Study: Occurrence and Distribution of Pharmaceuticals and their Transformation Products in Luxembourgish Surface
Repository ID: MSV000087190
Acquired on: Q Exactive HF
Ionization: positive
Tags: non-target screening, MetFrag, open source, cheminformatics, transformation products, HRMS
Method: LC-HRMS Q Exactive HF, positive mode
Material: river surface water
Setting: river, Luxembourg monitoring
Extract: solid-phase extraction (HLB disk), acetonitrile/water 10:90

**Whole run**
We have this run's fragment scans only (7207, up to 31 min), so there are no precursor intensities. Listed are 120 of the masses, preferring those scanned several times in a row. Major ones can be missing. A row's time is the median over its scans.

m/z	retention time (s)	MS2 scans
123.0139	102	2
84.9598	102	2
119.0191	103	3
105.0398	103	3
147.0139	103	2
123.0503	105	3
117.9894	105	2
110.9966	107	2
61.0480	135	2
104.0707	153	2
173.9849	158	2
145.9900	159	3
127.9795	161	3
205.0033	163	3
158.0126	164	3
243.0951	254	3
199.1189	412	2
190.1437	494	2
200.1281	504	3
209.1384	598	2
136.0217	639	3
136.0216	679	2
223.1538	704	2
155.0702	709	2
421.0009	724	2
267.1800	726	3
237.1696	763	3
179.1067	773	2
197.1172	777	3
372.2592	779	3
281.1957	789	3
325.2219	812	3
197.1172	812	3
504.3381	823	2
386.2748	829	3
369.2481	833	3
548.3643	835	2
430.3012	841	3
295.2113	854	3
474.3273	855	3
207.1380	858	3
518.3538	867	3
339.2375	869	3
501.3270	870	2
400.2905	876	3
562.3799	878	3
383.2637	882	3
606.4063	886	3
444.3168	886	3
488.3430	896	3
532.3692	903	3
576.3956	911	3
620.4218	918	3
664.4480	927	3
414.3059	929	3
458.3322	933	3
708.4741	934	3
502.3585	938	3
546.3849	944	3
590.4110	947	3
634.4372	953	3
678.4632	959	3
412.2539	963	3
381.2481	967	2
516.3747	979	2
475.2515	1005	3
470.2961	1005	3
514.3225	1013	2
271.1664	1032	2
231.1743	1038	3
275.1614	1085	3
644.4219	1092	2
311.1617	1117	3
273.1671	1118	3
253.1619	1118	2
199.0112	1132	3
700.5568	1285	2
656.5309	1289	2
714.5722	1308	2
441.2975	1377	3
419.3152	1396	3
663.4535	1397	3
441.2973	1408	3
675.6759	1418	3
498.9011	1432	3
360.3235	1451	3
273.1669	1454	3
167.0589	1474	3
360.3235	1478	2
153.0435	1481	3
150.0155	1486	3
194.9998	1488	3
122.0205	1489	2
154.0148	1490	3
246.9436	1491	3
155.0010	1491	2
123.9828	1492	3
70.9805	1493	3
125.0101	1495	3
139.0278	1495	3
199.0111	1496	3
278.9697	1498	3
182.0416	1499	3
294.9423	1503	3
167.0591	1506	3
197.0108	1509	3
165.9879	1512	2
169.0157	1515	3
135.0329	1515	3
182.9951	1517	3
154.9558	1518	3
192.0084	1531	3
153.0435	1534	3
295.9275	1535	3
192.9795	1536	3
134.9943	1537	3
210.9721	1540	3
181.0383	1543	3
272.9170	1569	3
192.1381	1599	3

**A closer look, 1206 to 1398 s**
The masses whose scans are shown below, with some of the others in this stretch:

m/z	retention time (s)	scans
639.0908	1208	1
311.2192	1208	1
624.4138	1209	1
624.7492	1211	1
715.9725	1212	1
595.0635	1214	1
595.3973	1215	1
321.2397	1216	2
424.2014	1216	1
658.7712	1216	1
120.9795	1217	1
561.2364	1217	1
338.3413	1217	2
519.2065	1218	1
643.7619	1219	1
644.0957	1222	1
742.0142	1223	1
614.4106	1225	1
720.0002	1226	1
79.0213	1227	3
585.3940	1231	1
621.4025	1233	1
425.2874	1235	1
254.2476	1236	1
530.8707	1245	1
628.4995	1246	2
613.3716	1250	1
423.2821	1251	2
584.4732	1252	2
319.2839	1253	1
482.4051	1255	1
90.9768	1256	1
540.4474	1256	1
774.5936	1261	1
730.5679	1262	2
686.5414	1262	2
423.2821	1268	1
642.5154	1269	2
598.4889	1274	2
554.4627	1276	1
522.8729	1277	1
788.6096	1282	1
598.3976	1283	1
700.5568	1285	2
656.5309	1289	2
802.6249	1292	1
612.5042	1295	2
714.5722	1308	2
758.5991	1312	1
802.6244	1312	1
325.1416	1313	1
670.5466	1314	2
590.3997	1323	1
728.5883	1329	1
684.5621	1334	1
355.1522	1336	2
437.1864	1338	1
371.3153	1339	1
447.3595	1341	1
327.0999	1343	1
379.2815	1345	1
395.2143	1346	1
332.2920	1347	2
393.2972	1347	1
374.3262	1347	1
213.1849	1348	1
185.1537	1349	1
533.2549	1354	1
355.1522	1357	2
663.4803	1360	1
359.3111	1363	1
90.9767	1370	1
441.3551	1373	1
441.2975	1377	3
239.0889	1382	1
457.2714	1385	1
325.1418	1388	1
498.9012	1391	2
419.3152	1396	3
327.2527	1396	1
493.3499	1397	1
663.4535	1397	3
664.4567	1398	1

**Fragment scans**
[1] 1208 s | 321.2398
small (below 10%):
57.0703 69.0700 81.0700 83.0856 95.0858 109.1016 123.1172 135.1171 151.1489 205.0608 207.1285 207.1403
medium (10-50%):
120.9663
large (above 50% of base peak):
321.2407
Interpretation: Ion formula probably C18H34NaO3+.
Peak formulas, by exact mass: 57.0703 C4H9+ | 69.0700 C5H9+ | 81.0700 C6H9+ | 83.0856 C6H11+ | 95.0858 C7H11+ | 109.1016 C8H13+ | 123.1172 C9H15+ (loss of C9H19NaO3) | 135.1171 C10H15+ | 151.1489 C11H19+ (loss of C7H15NaO3) | 321.2407 C18H34NaO3+ precursor

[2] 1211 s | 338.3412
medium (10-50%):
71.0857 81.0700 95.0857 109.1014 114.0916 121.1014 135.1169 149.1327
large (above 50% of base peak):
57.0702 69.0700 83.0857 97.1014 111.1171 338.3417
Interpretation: C22H44NO+; most likely C22H43NO as [M+H]+. No structure assigned.
Peak formulas, by exact mass: 57.0702 C4H9+ | 69.0700 C5H9+ | 71.0857 C5H11+ | 81.0700 C6H9+ | 83.0857 C6H11+ | 95.0857 C7H11+ | 97.1014 C7H13+ | 109.1014 C8H13+ | 111.1171 C8H15+ | 114.0916 C6H12NO+ | 121.1014 C9H13+ | 135.1169 C10H15+ | 149.1327 C11H17+ | 338.3417 C22H44NO+ precursor

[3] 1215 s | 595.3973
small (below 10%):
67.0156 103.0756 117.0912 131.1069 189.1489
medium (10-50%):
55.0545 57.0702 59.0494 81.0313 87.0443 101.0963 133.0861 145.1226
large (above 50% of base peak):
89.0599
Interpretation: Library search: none. Ranked ion formulas (unconfirmed): C32H55N2O8+ 0.13. Low-mass fragments fit 145.1226 C8H17O2+, 133.0861 C6H13O3+, 131.1069 C7H15O2+, 117.0912 C6H13O2+, 103.0756 C5H11O2+, 101.0963 C6H13O+, 89.0599 C4H9O2+, 87.0443 C4H7O2+, 59.0494 C3H7O+, 57.0702 C4H9+, 55.0545 C4H7+. Commonly read as 89.0599 (polyethylene glycol unit), though other structures fit.

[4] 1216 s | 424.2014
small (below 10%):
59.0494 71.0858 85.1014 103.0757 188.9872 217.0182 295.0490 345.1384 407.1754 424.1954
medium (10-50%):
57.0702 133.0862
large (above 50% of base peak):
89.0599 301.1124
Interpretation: C20H36Cl2NO4+; most likely C20H32Cl2O4 as [M+NH4]+. No structure assigned.
Structure candidates for C20H32Cl2O4 [M+NH4]+, most likely first: CC(C)(C)CC(C)(C)c1cc(Cl)c(OCCOCCOCCO)c(Cl)c1 (in silico), p=15% | CCCCCCCCc1cc(Cl)c(OCCOCCOCCO)c(Cl)c1 (in silico), p=3% | something else, p=82%
Peak formulas, by exact mass: 57.0702 C4H9+ | 59.0494 C3H7O+ | 71.0858 C5H11+ | 85.1014 C6H13+ | 217.0182 C10H11Cl2O+ | 345.1384 C18H27Cl2O2+

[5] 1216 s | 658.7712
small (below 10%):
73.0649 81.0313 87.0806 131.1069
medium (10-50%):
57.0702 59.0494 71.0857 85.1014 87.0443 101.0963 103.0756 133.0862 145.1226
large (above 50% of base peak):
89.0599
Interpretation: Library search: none. No formula scored well. Low-mass fragments fit 145.1226 C8H17O2+, 133.0862 C6H13O3+, 131.1069 C7H15O2+, 103.0756 C5H11O2+, 101.0963 C6H13O+, 89.0599 C4H9O2+, 87.0806 C5H11O+, 87.0443 C4H7O2+, 85.1014 C6H13+, 73.0649 C4H9O+, 71.0857 C5H11+, 59.0494 C3H7O+, 57.0702 C4H9+. Commonly read as 133.0862 (polyethylene glycol unit), 89.0599 (polyethylene glycol unit), though other structures fit.

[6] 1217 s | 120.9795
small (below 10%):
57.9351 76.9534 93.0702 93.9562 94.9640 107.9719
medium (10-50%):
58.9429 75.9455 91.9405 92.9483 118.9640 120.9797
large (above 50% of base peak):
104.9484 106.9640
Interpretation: Reads as inorganic or metal-containing ion.

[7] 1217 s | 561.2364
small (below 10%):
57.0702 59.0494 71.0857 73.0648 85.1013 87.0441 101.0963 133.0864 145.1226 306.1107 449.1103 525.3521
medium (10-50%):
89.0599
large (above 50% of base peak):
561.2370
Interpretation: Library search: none. No formula scored well. Low-mass fragments fit 145.1226 C8H17O2+, 133.0864 C6H13O3+, 101.0963 C6H13O+, 89.0599 C4H9O2+, 87.0441 C4H7O2+, 85.1013 C6H13+, 71.0857 C5H11+, 59.0494 C3H7O+, 57.0702 C4H9+. Commonly read as 133.0864 (polyethylene glycol unit), 89.0599 (polyethylene glycol unit), though other structures fit.

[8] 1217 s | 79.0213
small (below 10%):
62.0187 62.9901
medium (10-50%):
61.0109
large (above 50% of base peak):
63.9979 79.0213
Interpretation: [M+H]+ of C2H6OS: Dimethyl sulfoxide, C[S+](C)[O-].
Structure candidates for C2H6OS [M+H]+, most likely first: Dimethyl sulfoxide, C[S+](C)[O-], p=90% | something else, p=10%
Peak formulas, by exact mass: 61.0109 C2H5S+ (loss of H2O) | 79.0213 C2H7OS+ precursor

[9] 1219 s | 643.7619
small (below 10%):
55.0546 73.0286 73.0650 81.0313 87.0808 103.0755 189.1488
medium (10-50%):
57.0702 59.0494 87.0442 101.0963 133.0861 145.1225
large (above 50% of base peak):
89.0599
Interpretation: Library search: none. No formula scored well. Low-mass fragments fit 145.1225 C8H17O2+, 133.0861 C6H13O3+, 101.0963 C6H13O+, 89.0599 C4H9O2+, 87.0808 C5H11O+, 87.0442 C4H7O2+, 73.0650 C4H9O+, 73.0286 C3H5O2+, 59.0494 C3H7O+, 57.0702 C4H9+, 55.0546 C4H7+. Commonly read as 133.0861 (polyethylene glycol unit), 89.0599 (polyethylene glycol unit), though other structures fit.

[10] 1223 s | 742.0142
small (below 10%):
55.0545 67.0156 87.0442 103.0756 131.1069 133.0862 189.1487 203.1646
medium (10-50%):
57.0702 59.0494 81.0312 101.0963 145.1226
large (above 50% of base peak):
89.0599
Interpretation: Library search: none. No formula scored well. Low-mass fragments fit 145.1226 C8H17O2+, 133.0862 C6H13O3+, 131.1069 C7H15O2+, 103.0756 C5H11O2+, 101.0963 C6H13O+, 89.0599 C4H9O2+, 87.0442 C4H7O2+, 59.0494 C3H7O+, 57.0702 C4H9+, 55.0545 C4H7+. Commonly read as 89.0599 (polyethylene glycol unit), though other structures fit.

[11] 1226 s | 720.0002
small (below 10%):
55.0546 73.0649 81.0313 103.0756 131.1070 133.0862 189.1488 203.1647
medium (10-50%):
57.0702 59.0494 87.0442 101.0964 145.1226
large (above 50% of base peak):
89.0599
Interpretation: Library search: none. No formula scored well. Low-mass fragments fit 145.1226 C8H17O2+, 133.0862 C6H13O3+, 131.1070 C7H15O2+, 103.0756 C5H11O2+, 101.0964 C6H13O+, 89.0599 C4H9O2+, 87.0442 C4H7O2+, 73.0649 C4H9O+, 59.0494 C3H7O+, 57.0702 C4H9+, 55.0546 C4H7+. Commonly read as 89.0599 (polyethylene glycol unit), though other structures fit.

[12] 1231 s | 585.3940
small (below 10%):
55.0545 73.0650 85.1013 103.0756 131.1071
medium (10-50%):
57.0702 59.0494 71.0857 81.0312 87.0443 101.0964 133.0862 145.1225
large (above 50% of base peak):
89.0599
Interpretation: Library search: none. No formula scored well. Low-mass fragments fit 133.0862 C6H13O3+, 131.1071 C7H15O2+, 103.0756 C5H11O2+, 101.0964 C6H13O+, 89.0599 C4H9O2+, 87.0443 C4H7O2+, 85.1013 C6H13+, 73.0650 C4H9O+, 71.0857 C5H11+, 59.0494 C3H7O+, 57.0702 C4H9+, 55.0545 C4H7+. Commonly read as 89.0599 (polyethylene glycol unit), though other structures fit.

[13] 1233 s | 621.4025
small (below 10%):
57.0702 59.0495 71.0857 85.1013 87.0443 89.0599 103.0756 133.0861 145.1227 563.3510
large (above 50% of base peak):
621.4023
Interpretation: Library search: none. No formula scored well. Low-mass fragments fit 145.1227 C8H17O2+, 103.0756 C5H11O2+, 89.0599 C4H9O2+, 87.0443 C4H7O2+, 85.1013 C6H13+, 71.0857 C5H11+, 59.0495 C3H7O+, 57.0702 C4H9+. Commonly read as 89.0599 (polyethylene glycol unit), though other structures fit.

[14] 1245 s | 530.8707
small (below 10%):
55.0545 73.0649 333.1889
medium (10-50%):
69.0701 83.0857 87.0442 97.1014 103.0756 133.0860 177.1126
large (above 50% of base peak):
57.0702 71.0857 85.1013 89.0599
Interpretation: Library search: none. No formula scored well. Low-mass fragments fit 103.0756 C5H11O2+, 97.1014 C7H13+, 89.0599 C4H9O2+, 87.0442 C4H7O2+, 85.1013 C6H13+, 83.0857 C6H11+, 73.0649 C4H9O+, 71.0857 C5H11+, 69.0701 C5H9+, 57.0702 C4H9+, 55.0545 C4H7+. Commonly read as 89.0599 (polyethylene glycol unit), though other structures fit.

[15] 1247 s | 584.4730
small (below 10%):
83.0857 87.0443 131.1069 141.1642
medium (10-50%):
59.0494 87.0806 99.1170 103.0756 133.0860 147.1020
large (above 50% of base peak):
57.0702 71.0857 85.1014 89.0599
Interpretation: C30H66NO9+; most likely C30H62O9 as [M+NH4]+. No structure assigned. Likely class: Organooxygen compounds.
Structure candidates for C30H62O9 [M+NH4]+, most likely first: CCCCCCCCCCOCC(C)OCC(C)OCC(C)OCC(C)OCCOCCOCCOCCO (in silico), p=22% | something else, p=78%
Peak formulas, by exact mass: 57.0702 C4H9+ | 59.0494 C3H7O+ | 71.0857 C5H11+ | 83.0857 C6H11+ | 85.1014 C6H13+ | 87.0443 C4H7O2+ | 87.0806 C5H11O+ | 89.0599 C4H9O2+ | 99.1170 C7H15+ | 103.0756 C5H11O2+ | 131.1069 C7H15O2+ | 133.0860 C6H13O3+ | 141.1642 C10H21+ | 147.1020 C7H15O3+

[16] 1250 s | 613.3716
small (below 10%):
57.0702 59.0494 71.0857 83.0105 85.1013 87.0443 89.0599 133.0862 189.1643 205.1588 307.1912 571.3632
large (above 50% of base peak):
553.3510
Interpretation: C34H54NaO8+; most likely C34H54O8 as [M+Na]+. No structure assigned.
Peak formulas, by exact mass: 83.0105 C2H4NaO2+ | 553.3510 C32H50NaO6+ (loss of C2H4O2)

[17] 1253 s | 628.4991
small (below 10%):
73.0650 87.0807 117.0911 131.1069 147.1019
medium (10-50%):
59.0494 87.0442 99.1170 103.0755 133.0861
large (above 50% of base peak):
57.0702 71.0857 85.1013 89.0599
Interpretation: C32H70NO10+; most likely C32H66O10 as [M+NH4]+. No structure assigned.
Structure candidates for C32H66O10 [M+NH4]+, most likely first: CCCCCCCCCCOCC(C)OCC(C)OCC(C)OCC(C)OCCOCCOCCOCCOCCO (in silico), p=17% | something else, p=83%
Peak formulas, by exact mass: 57.0702 C4H9+ | 59.0494 C3H7O+ | 71.0857 C5H11+ | 73.0650 C4H9O+ | 85.1013 C6H13+ | 87.0442 C4H7O2+ | 87.0807 C5H11O+ | 89.0599 C4H9O2+ | 99.1170 C7H15+ | 103.0755 C5H11O2+ | 117.0911 C6H13O2+ | 131.1069 C7H15O2+ | 133.0861 C6H13O3+ | 147.1019 C7H15O3+

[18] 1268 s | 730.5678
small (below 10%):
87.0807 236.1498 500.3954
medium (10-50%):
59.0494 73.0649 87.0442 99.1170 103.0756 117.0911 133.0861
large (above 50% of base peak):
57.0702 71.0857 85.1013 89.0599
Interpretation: C37H80NO12+; most likely C37H76O12 as [M+NH4]+. No structure assigned.
Structure candidates for C37H76O12 [M+NH4]+, most likely first: CCCCCCCCCCCCOCC(C)OCC(C)OCC(C)OCCOCCOCCOCCOCCOCCOCCOCCO (in silico), p=12% | CCCCCCCCCCCCCCCOCCOCCOCCOCCOCCOCCOCCOCCOCCOCCOCCO, p=6% | something else, p=82%
Peak formulas, by exact mass: 57.0702 C4H9+ | 59.0494 C3H7O+ | 71.0857 C5H11+ | 73.0649 C4H9O+ | 85.1013 C6H13+ | 87.0442 C4H7O2+ | 87.0807 C5H11O+ | 89.0599 C4H9O2+ | 99.1170 C7H15+ | 103.0756 C5H11O2+ | 117.0911 C6H13O2+ | 133.0861 C6H13O3+ | 236.1498 C10H22NO5+

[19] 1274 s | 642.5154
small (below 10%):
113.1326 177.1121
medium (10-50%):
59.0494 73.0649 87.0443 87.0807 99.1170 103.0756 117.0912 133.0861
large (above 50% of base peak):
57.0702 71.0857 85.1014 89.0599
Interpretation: C33H72NO10+; most likely C33H68O10 as [M+NH4]+. No structure assigned. Likely class: Organooxygen compounds.
Structure candidates for C33H68O10 [M+NH4]+, most likely first: CCCCCCCCCCCCOCC(C)OCC(C)OCC(C)OCCOCCOCCOCCOCCOCCO, p=15% | CCCCCCCCCCCCCOCC(C)OCC(C)OCCOCCOCCOCCOCCOCCOCCO, p=6% | something else, p=79%
Peak formulas, by exact mass: 57.0702 C4H9+ | 59.0494 C3H7O+ | 71.0857 C5H11+ | 73.0649 C4H9O+ | 85.1014 C6H13+ | 87.0443 C4H7O2+ | 87.0807 C5H11O+ | 89.0599 C4H9O2+ | 99.1170 C7H15+ | 103.0756 C5H11O2+ | 113.1326 C8H17+ | 117.0912 C6H13O2+ | 133.0861 C6H13O3+ | 177.1121 C8H17O4+

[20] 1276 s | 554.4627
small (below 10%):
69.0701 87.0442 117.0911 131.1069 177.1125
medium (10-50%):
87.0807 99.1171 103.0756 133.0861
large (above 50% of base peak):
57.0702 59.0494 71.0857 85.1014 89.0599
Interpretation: C29H64NO8+; most likely C29H60O8 as [M+NH4]+. No structure assigned.
Structure candidates for C29H60O8 [M+NH4]+, most likely first: CCCCCCCCCCCCOCC(C)OCC(C)OCC(C)OCCOCCOCCOCCO, p=24% | CCCCCCCCCCCCCOCC(C)OCC(C)OCCOCCOCCOCCOCCO, p=8% | CCCCCCCCCCCCCCOCC(C)OCCOCCOCCOCCOCCOCCO, p=6% | CCCCCCCCCCCCCCCOCCOCCOCCOCCOCCOCCOCCO, p=6% | CCCCCCCCCCCOCC(C)OCC(C)OCC(C)OCC(C)OCCOCCOCCO (in silico), p=4% | something else, p=52%
Peak formulas, by exact mass: 57.0702 C4H9+ | 59.0494 C3H7O+ | 69.0701 C5H9+ | 71.0857 C5H11+ | 85.1014 C6H13+ | 87.0442 C4H7O2+ | 87.0807 C5H11O+ | 99.1171 C7H15+ | 103.0756 C5H11O2+ | 117.0911 C6H13O2+ | 131.1069 C7H15O2+

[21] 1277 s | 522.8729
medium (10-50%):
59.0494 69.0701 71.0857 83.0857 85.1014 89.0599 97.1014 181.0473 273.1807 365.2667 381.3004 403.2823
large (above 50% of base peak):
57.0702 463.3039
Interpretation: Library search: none. No formula scored well. Low-mass fragments fit 97.1014 C7H13+, 89.0599 C4H9O2+, 85.1014 C6H13+, 83.0857 C6H11+, 71.0857 C5H11+, 69.0701 C5H9+, 59.0494 C3H7O+, 57.0702 C4H9+. Commonly read as 89.0599 (polyethylene glycol unit), though other structures fit.

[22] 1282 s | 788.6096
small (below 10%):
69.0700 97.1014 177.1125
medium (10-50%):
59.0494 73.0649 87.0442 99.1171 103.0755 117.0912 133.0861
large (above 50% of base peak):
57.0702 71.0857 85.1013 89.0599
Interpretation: C40H86NO13+; most likely C40H82O13 as [M+NH4]+. No structure assigned.
Structure candidates for C40H82O13 [M+NH4]+, most likely first: CCCCCCCCCCCCOCC(C)OCC(C)OCC(C)OCC(C)OCCOCCOCCOCCOCCOCCOCCOCCO (in silico), p=17% | CCCCCCCCCCCCCCCCOCCOCCOCCOCCOCCOCCOCCOCCOCCOCCOCCOCCO, p=3% | something else, p=80%
Peak formulas, by exact mass: 57.0702 C4H9+ | 59.0494 C3H7O+ | 69.0700 C5H9+ | 71.0857 C5H11+ | 73.0649 C4H9O+ | 85.1013 C6H13+ | 87.0442 C4H7O2+ | 89.0599 C4H9O2+ | 97.1014 C7H13+ | 99.1171 C7H15+ | 103.0755 C5H11O2+ | 117.0912 C6H13O2+ | 133.0861 C6H13O3+ | 177.1125 C8H17O4+

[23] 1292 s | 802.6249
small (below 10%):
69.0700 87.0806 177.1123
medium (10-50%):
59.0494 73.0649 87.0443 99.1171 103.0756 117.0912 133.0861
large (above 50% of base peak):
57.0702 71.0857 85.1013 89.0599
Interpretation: C41H88NO13+; most likely C41H84O13 as [M+NH4]+. No structure assigned.
Structure candidates for C41H84O13 [M+NH4]+, most likely first: CCCCCCCCCCCCOCC(C)OCC(C)OCC(C)OCC(C)OCC(C)OCCOCCOCCOCCOCCOCCOCCO (in silico), p=14% | something else, p=86%
Peak formulas, by exact mass: 57.0702 C4H9+ | 59.0494 C3H7O+ | 69.0700 C5H9+ | 71.0857 C5H11+ | 73.0649 C4H9O+ | 85.1013 C6H13+ | 87.0443 C4H7O2+ | 87.0806 C5H11O+ | 89.0599 C4H9O2+ | 99.1171 C7H15+ | 103.0756 C5H11O2+ | 117.0912 C6H13O2+ | 133.0861 C6H13O3+ | 177.1123 C8H17O4+

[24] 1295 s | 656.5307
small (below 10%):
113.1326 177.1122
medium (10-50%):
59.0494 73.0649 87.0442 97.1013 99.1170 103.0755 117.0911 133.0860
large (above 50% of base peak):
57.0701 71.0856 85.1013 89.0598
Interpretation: C34H74NO10+; most likely C34H70O10 as [M+NH4]+. No structure assigned.
Structure candidates for C34H70O10 [M+NH4]+, most likely first: CCCCCCCCCCCCOCC(C)OCC(C)OCC(C)OCC(C)OCCOCCOCCOCCOCCO, p=26% | CCCCCCCCCCCCCOCC(C)OCC(C)OCC(C)OCCOCCOCCOCCOCCOCCO, p=6% | something else, p=68%
Peak formulas, by exact mass: 57.0701 C4H9+ | 59.0494 C3H7O+ | 71.0856 C5H11+ | 73.0649 C4H9O+ | 85.1013 C6H13+ | 87.0442 C4H7O2+ | 97.1013 C7H13+ | 99.1170 C7H15+ | 103.0755 C5H11O2+ | 113.1326 C8H17+ | 117.0911 C6H13O2+

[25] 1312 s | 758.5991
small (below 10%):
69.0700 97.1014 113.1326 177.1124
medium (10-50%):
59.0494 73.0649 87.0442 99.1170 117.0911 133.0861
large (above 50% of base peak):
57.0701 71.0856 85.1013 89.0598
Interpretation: C39H84NO12+; most likely C39H80O12 as [M+NH4]+. No structure assigned. Likely class: Organooxygen compounds.
Structure candidates for C39H80O12 [M+NH4]+, most likely first: CCCCCCCCCCCCOCC(C)OCC(C)OCC(C)OCC(C)OCC(C)OCCOCCOCCOCCOCCOCCO, p=49% | something else, p=51%
Peak formulas, by exact mass: 57.0701 C4H9+ | 59.0494 C3H7O+ | 69.0700 C5H9+ | 71.0856 C5H11+ | 73.0649 C4H9O+ | 85.1013 C6H13+ | 87.0442 C4H7O2+ | 89.0598 C4H9O2+ | 97.1014 C7H13+ | 99.1170 C7H15+ | 113.1326 C8H17+ | 117.0911 C6H13O2+ | 133.0861 C6H13O3+ | 177.1124 C8H17O4+

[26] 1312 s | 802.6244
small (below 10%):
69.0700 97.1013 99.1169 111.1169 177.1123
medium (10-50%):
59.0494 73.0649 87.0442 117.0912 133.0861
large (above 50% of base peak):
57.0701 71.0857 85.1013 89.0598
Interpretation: C41H88NO13+; most likely C41H84O13 as [M+NH4]+. No structure assigned.
Structure candidates for C41H84O13 [M+NH4]+, most likely first: CCCCCCCCCCCCOCC(C)OCC(C)OCC(C)OCC(C)OCC(C)OCCOCCOCCOCCOCCOCCOCCO (in silico), p=14% | something else, p=86%
Peak formulas, by exact mass: 57.0701 C4H9+ | 59.0494 C3H7O+ | 69.0700 C5H9+ | 71.0857 C5H11+ | 73.0649 C4H9O+ | 85.1013 C6H13+ | 87.0442 C4H7O2+ | 89.0598 C4H9O2+ | 97.1013 C7H13+ | 99.1169 C7H15+ | 111.1169 C8H15+ | 117.0912 C6H13O2+ | 133.0861 C6H13O3+ | 177.1123 C8H17O4+

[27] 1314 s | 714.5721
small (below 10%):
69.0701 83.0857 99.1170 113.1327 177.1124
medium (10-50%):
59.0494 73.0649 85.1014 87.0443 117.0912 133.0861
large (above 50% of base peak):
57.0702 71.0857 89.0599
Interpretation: C37H80NO11+; most likely C37H76O11 as [M+NH4]+. No structure assigned.
Peak formulas, by exact mass: 57.0702 C4H9+ | 59.0494 C3H7O+ | 69.0701 C5H9+ | 71.0857 C5H11+ | 73.0649 C4H9O+ | 83.0857 C6H11+ | 85.1014 C6H13+ | 87.0443 C4H7O2+ | 99.1170 C7H15+ | 113.1327 C8H17+ | 117.0912 C6H13O2+

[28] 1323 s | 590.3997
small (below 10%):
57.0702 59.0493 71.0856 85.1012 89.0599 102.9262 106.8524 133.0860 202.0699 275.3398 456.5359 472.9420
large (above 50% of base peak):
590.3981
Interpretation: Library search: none. No formula scored well. Low-mass fragments fit 89.0599 C4H9O2+, 85.1012 C6H13+, 71.0856 C5H11+, 59.0493 C3H7O+, 57.0702 C4H9+. Commonly read as 89.0599 (polyethylene glycol unit), though other structures fit.

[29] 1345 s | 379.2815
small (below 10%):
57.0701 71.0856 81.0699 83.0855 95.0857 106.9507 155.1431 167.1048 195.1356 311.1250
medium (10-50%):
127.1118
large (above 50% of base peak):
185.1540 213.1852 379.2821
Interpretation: C21H40NaO4+; most likely C21H40O4 as [M+Na]+. No structure assigned.
Structure candidates for C21H40O4 [M+Na]+, most likely first: 3-octanoyloxypropyl decanoate, CCCCCCCCCC(=O)OCCCOC(=O)CCCCCCC, p=45% | 1-octanoyloxypropan-2-yl decanoate, CCCCCCCCCC(=O)OC(C)COC(=O)CCCCCCC, p=21% | 2-octanoyloxypropyl decanoate, CCCCCCCCCC(=O)OCC(C)OC(=O)CCCCCCC, p=12% | something else, p=22%
Peak formulas, by exact mass: 57.0701 C4H9+ | 71.0856 C5H11+ | 127.1118 C8H15O+ | 155.1431 C10H19O+ | 167.1048 C8H16NaO2+ | 185.1540 C11H21O2+ (loss of C10H19NaO2) | 195.1356 C10H20NaO2+ (loss of C11H20O2) | 213.1852 C13H25O2+ (loss of C8H15NaO2) | 379.2821 C21H40NaO4+ precursor

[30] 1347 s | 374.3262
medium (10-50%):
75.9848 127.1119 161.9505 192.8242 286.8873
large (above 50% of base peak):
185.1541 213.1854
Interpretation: Comes out with scan 29, and the two masses fit one molecule, C21H40O4, as [M+Na]+ there and [M+NH4]+ here. That would make the ion C21H44NO4+.
Structure candidates for C21H40O4 [M+NH4]+, most likely first: 1-octanoyloxypropan-2-yl decanoate, CCCCCCCCCC(=O)OC(C)COC(=O)CCCCCCC, p=5% | 3-octanoyloxypropyl decanoate, CCCCCCCCCC(=O)OCCCOC(=O)CCCCCCC, p=5% | 2-octanoyloxypropyl decanoate, CCCCCCCCCC(=O)OCC(C)OC(=O)CCCCCCC, p=5% | [(2R)-4-octanoyloxypentan-2-yl] octanoate, CCCCCCCC(=O)OC(C)CC(C)OC(=O)CCCCCCC, p=4% | CCCCCCCCCC(=O)OCCCCCCCCCC(=O)OC (in silico), p=3% | something else, p=78%
Peak formulas, by exact mass: 127.1119 C8H15O+ | 185.1541 C11H21O2+ (loss of C10H23NO2) | 213.1854 C13H25O2+ (loss of C8H19NO2)

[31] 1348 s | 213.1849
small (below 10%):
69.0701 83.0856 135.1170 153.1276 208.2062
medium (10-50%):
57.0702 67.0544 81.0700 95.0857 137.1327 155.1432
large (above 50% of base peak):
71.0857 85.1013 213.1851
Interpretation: Composition C13H25O2+; not identified further.
Peak formulas, by exact mass: 57.0702 C4H9+ (loss of C9H16O2) | 67.0544 C5H7+ (loss of C8H18O2) | 69.0701 C5H9+ (loss of C8H16O2) | 71.0857 C5H11+ (loss of C8H14O2) | 81.0700 C6H9+ (loss of C7H16O2) | 85.1013 C6H13+ (loss of C7H12O2) | 95.0857 C7H11+ (loss of C6H14O2) | 135.1170 C10H15+ | 137.1327 C10H17+ (loss of C3H8O2) | 155.1432 C10H19O+ (loss of C3H6O) | 213.1851 C13H25O2+ precursor

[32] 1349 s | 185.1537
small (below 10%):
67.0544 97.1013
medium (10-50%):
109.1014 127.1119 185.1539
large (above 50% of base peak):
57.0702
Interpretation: Composition C11H21O2+; not identified further.
Peak formulas, by exact mass: 57.0702 C4H9+ (loss of C7H12O2) | 67.0544 C5H7+ (loss of C6H14O2) | 109.1014 C8H13+ (loss of C3H8O2) | 127.1119 C8H15O+ (loss of C3H6O) | 185.1539 C11H21O2+ precursor

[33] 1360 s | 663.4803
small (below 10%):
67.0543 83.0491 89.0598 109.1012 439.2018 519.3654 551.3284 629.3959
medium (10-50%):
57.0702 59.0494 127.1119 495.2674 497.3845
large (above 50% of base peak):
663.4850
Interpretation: C37H68NaO8+; most likely C37H68O8 as [M+Na]+. No structure assigned.
Structure candidates for C37H68O8 [M+Na]+, most likely first: [3-octanoyloxy-2,2-bis(octanoyloxymethyl)propyl] octanoate, CCCCCCCC(=O)OCC(COC(=O)CCCCCCC)(COC(=O)CCCCCCC)COC(=O)CCCCCCC, p=21% | CCCCC(CC)C(=O)OCC(COC(=O)C(CC)CCCC)(COC(=O)C(CC)CCCC)COC(=O)C(CC)CCCC, p=10% | something else, p=69%
Peak formulas, by exact mass: 57.0702 C4H9+ | 59.0494 C3H7O+ | 67.0543 C5H7+ | 83.0491 C5H7O+ | 109.1012 C8H13+ | 127.1119 C8H15O+ | 519.3654 C29H52NaO6+ (loss of C8H16O2) | 663.4850 C37H68NaO8+ precursor

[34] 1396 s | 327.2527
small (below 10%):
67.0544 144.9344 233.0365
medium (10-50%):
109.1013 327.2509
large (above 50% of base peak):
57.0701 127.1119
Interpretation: Composition C19H35O4+; not identified further. Possibly formed in the source.
Peak formulas, by exact mass: 57.0701 C4H9+ | 67.0544 C5H7+ | 109.1013 C8H13+ | 127.1119 C8H15O+ | 327.2509 C19H35O4+ precursor

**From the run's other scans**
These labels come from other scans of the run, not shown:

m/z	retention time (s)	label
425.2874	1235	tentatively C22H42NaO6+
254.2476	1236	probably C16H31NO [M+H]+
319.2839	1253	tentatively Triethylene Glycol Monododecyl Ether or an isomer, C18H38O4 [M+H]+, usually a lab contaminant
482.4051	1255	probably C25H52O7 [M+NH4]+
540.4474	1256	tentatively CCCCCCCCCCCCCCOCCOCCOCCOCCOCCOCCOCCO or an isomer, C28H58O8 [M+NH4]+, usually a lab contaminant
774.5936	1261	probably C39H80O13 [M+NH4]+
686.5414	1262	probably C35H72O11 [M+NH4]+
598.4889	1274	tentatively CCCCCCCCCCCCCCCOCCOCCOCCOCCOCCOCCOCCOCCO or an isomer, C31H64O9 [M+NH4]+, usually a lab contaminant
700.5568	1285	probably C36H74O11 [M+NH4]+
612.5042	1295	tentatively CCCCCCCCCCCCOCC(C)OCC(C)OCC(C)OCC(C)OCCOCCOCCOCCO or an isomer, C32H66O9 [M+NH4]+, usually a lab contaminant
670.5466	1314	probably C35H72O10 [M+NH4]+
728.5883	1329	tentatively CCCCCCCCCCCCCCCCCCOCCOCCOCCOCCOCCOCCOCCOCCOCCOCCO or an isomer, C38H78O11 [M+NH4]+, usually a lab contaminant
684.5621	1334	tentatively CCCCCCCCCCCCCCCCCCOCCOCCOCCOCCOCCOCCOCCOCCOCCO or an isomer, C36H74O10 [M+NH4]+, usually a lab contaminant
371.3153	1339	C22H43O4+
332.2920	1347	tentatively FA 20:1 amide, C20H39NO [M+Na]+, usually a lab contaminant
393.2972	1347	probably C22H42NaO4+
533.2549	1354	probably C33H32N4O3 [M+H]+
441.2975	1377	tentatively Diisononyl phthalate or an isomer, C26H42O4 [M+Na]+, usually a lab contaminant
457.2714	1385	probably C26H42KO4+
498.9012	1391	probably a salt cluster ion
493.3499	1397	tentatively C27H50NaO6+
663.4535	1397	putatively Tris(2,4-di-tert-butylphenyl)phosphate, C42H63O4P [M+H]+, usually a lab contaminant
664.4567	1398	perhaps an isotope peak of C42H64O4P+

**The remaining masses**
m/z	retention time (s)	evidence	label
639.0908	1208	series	probably an ethoxylated polymer, one of a series 44.026 Da apart in neutral mass
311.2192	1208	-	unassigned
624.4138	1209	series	probably an ethoxylated polymer, one of a series 44.026 Da apart in neutral mass
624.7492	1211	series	probably an ethoxylated polymer, one of a series 44.026 Da apart in neutral mass
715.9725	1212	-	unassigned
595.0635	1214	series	probably an ethoxylated polymer, one of a series 44.026 Da apart in neutral mass
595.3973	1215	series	probably an ethoxylated polymer, one of a series 44.026 Da apart in neutral mass
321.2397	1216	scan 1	tentatively C18H34NaO3+
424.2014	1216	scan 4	probably C20H32Cl2O4 [M+NH4]+
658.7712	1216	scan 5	unassigned
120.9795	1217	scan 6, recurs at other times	probably an inorganic or metal-containing ion (perhaps background, or a peak's tail)
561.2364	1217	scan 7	unassigned
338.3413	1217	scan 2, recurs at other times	probably C22H43NO [M+H]+ (perhaps background, or a peak's tail)
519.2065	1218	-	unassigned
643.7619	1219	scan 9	unassigned
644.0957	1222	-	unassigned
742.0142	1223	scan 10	unassigned
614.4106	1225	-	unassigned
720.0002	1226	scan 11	unassigned
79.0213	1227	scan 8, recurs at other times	Dimethyl sulfoxide, C2H6OS [M+H]+, usually a lab contaminant (perhaps background, or a peak's tail)
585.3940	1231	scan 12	unassigned
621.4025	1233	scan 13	unassigned
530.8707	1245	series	probably an ethoxylated polymer, one of a series 44.026 Da apart in neutral mass
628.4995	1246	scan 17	probably C32H66O10 [M+NH4]+
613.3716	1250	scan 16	probably C34H54O8 [M+Na]+
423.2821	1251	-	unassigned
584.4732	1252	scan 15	probably C30H62O9 [M+NH4]+
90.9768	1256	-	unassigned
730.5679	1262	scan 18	probably C37H76O12 [M+NH4]+
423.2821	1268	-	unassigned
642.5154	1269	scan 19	probably C33H68O10 [M+NH4]+
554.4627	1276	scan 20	probably C29H60O8 [M+NH4]+
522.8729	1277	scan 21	unassigned
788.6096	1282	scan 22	probably C40H82O13 [M+NH4]+
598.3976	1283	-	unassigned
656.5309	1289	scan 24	probably C34H70O10 [M+NH4]+
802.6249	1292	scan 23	probably C41H84O13 [M+NH4]+
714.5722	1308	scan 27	probably C37H76O11 [M+NH4]+
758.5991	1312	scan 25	probably C39H80O12 [M+NH4]+
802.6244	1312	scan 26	probably C41H84O13 [M+NH4]+
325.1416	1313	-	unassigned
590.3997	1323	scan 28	unassigned
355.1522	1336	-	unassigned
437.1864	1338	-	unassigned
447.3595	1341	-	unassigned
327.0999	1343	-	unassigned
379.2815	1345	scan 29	probably C21H40O4 [M+Na]+
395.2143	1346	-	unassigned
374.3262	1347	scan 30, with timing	probably [M+NH4]+ of the molecule that gives 379.2815 (C21H40O4)
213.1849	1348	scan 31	C13H25O2+
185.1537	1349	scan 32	C11H21O2+
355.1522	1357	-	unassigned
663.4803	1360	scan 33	probably C37H68O8 [M+Na]+
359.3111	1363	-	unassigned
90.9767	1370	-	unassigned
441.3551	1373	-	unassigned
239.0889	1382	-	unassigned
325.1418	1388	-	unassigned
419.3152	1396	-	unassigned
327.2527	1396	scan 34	C19H35O4+

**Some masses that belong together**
- At 1345 s, 2 masses probably come from one molecule, C21H40O4: 379.2815 [M+Na]+ and 374.3262 [M+NH4]+.